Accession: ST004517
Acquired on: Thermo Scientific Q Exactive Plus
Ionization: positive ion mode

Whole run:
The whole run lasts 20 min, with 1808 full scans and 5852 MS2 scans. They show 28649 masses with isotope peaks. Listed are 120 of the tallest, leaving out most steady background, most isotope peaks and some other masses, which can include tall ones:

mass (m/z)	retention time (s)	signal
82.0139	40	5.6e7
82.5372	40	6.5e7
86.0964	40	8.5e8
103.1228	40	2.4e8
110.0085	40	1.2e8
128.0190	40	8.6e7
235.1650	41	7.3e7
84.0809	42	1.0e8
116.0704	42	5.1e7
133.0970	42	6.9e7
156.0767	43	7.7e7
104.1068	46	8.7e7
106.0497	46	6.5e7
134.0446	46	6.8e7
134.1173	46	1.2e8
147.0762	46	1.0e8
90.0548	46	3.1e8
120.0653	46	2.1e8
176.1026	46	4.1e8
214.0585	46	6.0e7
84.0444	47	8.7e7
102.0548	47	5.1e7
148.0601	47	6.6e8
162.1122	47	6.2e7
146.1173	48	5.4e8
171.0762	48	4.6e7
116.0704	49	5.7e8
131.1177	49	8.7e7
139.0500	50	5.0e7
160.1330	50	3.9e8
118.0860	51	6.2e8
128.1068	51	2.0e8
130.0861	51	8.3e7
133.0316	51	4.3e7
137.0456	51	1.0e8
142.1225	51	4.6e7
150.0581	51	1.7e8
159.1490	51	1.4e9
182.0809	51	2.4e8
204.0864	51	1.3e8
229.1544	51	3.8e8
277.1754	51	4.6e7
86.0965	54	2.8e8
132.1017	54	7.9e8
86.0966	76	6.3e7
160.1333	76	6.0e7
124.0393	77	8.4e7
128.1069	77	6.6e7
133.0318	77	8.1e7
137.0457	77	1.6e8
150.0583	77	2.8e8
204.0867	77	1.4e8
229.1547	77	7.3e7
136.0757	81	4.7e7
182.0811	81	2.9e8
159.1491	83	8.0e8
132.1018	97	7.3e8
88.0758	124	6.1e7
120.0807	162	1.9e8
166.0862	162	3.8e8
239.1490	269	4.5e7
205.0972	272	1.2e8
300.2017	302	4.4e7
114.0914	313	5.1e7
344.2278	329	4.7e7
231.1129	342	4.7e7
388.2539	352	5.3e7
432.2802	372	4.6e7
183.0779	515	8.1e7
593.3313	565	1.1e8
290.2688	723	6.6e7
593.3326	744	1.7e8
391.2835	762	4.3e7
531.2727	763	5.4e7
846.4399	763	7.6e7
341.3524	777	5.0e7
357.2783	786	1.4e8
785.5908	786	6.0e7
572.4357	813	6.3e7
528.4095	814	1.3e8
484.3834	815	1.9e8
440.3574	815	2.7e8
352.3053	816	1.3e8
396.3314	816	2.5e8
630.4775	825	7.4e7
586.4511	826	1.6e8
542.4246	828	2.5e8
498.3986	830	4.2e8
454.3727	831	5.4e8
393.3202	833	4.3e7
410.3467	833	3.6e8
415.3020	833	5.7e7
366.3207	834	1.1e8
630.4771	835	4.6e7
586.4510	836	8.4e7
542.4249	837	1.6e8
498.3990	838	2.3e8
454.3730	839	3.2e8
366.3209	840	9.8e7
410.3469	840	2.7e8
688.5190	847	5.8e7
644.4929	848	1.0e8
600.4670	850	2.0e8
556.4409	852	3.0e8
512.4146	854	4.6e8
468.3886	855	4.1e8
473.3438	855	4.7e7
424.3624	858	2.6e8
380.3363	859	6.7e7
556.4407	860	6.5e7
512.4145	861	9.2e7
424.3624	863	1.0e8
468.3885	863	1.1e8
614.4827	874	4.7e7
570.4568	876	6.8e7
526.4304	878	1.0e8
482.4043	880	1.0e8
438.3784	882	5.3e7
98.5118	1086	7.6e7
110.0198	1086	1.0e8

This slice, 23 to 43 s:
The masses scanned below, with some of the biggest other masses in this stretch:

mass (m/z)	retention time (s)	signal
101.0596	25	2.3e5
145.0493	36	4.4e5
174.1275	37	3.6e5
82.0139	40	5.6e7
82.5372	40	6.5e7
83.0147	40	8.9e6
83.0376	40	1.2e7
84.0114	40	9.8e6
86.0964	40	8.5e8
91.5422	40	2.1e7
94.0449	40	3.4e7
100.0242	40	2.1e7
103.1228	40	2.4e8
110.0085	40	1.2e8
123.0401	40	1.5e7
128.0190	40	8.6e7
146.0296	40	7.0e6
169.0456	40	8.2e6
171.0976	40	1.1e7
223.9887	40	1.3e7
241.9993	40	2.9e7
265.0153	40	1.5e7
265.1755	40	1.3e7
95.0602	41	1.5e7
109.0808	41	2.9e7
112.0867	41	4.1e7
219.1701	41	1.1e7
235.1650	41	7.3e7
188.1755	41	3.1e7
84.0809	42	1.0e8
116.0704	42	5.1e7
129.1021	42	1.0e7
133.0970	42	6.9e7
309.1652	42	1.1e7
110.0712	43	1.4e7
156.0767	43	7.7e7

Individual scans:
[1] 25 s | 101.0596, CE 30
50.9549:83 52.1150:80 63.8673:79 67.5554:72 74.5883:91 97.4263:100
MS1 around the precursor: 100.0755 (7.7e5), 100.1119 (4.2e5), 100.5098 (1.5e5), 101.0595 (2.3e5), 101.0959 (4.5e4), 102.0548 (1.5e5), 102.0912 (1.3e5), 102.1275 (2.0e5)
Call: Best ion formula, uncertain: C5H9O2+. Another ion of the same compound would help confirm this. Some main peaks are unassigned, so the spectrum may be mixed. The spectrum may be mixed.

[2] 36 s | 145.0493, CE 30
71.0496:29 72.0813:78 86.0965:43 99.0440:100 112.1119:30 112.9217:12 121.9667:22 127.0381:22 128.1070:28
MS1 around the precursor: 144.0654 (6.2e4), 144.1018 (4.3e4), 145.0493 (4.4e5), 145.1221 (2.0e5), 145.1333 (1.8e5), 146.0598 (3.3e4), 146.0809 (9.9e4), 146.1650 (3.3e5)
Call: Losses from the precursor: H2O to 127.0381, CH2O2 to 99.0440, C2H2O3 to 71.0496. Low-mass fragments fit 99.0440 C5H7O2+, 71.0496 C4H7O+.

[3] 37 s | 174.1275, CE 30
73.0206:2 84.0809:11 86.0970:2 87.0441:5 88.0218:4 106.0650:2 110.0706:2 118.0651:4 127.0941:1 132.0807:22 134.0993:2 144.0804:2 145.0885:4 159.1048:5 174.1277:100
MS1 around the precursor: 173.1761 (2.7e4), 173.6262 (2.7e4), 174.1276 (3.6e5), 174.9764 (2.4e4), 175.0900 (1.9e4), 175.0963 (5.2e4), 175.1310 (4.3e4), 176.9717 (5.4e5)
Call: Likely 2,2,4-Trimethyl-1,2-dihydroquinoline, CC1=CC(C)(C)Nc2ccccc21 or a close isomer (C12H15N, [M+H]+).
Fragment ions:
- 174.1277: C12H16N+ precursor
- 159.1048: C11H13N+•
- 145.0885: C10H11N+•
- 144.0804: C10H10N+
- 132.0807: C9H10N+
- 118.0651: C8H8N+
- 106.0650: C7H8N+
- 86.0970: C5H12N+
- 84.0809: C5H10N+
Ranked candidates for C12H15N [M+H]+:
- 2,2,4-Trimethyl-1,2-dihydroquinoline, CC1=CC(C)(C)Nc2ccccc21 (0.44)
- other (0.56)

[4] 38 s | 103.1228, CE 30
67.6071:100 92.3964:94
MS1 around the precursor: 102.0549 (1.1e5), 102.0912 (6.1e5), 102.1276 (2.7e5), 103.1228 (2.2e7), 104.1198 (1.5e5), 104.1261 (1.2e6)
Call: Composition C5H15N2+; not identified further. May be an in-source fragment. Some main peaks are unassigned, so the spectrum may be mixed.

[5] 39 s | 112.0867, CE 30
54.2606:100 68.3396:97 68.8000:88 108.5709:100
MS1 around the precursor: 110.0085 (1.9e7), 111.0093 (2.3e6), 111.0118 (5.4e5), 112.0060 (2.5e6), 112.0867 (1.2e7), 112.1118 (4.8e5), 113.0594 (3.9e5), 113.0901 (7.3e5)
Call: Composition C5H10N3+; not identified further. Another ion of the same compound would help confirm this. Some main peaks are unassigned, so the spectrum may be mixed.

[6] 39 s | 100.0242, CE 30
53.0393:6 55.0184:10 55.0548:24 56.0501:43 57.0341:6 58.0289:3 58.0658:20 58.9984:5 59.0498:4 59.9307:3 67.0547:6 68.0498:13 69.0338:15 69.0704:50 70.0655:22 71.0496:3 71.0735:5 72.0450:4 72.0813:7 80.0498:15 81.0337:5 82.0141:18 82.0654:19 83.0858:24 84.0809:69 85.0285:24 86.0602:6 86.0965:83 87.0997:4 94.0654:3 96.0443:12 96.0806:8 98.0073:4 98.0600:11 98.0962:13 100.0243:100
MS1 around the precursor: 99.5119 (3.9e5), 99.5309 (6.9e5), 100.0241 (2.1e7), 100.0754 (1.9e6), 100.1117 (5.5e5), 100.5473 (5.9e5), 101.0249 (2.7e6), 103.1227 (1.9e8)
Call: Losses from the precursor: H2O to 82.0141.

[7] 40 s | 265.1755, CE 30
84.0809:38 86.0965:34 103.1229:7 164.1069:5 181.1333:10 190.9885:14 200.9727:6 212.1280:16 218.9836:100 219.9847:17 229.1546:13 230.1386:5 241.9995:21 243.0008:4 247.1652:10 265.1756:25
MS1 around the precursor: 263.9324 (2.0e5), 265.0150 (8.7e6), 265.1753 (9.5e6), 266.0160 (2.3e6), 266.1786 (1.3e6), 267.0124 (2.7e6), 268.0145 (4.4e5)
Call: Likely formula C11H24N2O5 ([M+H]+, ion C11H25N2O5+). Some main peaks are unassigned, so the spectrum may be mixed.

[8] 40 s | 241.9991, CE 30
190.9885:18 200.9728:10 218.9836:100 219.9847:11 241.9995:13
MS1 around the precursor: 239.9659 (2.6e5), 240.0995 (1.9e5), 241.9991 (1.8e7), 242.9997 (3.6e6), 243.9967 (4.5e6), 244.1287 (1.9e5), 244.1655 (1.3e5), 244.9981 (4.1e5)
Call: Likely inorganic or metal-containing ion.

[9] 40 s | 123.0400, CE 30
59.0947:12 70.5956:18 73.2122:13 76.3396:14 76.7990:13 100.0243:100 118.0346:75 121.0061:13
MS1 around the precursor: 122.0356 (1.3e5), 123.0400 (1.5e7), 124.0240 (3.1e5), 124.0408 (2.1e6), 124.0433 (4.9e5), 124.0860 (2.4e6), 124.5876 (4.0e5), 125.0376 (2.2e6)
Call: Probably not a sample metabolite as such: magnesium adduct ion, MgC4H7N2O+. A better scan would help confirm this.

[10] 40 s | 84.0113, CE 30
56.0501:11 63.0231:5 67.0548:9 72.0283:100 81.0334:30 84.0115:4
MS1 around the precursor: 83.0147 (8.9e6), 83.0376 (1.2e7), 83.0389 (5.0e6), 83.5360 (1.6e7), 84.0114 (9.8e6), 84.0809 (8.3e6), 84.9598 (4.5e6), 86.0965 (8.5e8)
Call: No confident match or formula. The spectrum may be mixed.

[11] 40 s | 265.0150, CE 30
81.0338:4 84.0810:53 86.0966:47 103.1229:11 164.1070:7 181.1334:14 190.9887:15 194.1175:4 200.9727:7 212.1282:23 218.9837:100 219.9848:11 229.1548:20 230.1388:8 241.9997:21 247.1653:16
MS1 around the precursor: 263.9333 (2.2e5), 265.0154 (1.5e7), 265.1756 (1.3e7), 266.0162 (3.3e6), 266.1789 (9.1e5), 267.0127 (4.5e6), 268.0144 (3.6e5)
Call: No confident match or formula.

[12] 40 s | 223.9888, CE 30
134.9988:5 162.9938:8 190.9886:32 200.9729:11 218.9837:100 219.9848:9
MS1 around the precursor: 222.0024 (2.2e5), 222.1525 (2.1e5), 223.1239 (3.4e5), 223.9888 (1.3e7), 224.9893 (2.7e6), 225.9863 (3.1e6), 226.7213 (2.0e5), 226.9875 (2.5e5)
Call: Likely metal adduct ion.

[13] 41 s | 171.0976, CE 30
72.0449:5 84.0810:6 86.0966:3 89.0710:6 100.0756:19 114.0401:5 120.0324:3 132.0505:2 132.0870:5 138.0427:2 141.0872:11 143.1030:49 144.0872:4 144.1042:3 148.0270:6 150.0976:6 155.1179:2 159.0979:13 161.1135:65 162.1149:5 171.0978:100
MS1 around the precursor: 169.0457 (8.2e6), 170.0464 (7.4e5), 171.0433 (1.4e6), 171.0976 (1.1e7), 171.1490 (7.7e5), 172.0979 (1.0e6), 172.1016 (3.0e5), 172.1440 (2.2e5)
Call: Probably not a sample metabolite as such: magnesium adduct ion, MgC6H15N2O2+.

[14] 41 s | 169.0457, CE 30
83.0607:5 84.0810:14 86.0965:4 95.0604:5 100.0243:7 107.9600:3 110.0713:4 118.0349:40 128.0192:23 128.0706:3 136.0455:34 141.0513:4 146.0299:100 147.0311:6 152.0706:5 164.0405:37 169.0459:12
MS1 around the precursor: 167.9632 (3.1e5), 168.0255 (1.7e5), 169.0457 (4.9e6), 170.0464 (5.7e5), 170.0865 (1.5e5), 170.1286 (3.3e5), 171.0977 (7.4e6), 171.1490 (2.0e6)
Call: Probably not a sample metabolite as such: magnesium adduct ion, MgC5H9N2O3+.

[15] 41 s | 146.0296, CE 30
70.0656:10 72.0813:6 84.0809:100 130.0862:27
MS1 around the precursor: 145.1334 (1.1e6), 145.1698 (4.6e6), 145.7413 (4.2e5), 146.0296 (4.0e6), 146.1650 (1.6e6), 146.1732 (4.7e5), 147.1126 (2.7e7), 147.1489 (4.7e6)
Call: Probably not a sample metabolite as such: magnesium adduct ion, MgC3H8NO4+. A better scan would help confirm this.

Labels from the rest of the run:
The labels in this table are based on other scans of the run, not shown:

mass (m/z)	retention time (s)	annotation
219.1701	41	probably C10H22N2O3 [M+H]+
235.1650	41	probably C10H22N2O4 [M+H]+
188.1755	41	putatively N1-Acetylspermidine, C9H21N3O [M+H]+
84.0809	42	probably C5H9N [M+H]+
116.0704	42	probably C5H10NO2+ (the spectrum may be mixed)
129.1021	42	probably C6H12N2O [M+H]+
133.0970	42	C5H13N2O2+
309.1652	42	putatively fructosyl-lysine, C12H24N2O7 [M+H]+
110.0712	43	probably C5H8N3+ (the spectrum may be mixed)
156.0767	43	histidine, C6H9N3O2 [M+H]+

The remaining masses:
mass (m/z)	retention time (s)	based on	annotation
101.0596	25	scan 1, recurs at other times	tentatively C5H9O2+ (the spectrum may be mixed) (perhaps background, or a peak's tail)
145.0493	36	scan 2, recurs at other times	unknown (perhaps background, or a peak's tail)
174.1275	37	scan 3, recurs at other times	likely 2,2,4-Trimethyl-1,2-dihydroquinoline or an isomer, C12H15N [M+H]+, usually a lab contaminant (perhaps background, or a peak's tail)
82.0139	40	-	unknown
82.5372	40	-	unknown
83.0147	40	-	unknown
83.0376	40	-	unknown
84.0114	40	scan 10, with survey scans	probably an isotope peak of 82.0139
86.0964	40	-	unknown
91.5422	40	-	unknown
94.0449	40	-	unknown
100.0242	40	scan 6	unknown
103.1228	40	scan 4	probably C5H15N2+ (the spectrum may be mixed)
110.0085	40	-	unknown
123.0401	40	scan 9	probably a magnesium adduct ion
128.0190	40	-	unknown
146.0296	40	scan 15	probably a magnesium adduct ion
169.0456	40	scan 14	probably a magnesium adduct ion
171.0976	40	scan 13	probably a magnesium adduct ion
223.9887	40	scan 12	probably a metal adduct ion
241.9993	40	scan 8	probably an inorganic or metal-containing ion
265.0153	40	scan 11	unknown
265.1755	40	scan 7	probably C11H24N2O5 [M+H]+ (the spectrum may be mixed)
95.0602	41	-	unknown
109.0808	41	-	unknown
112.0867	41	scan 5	probably C5H10N3+ (the spectrum may be mixed)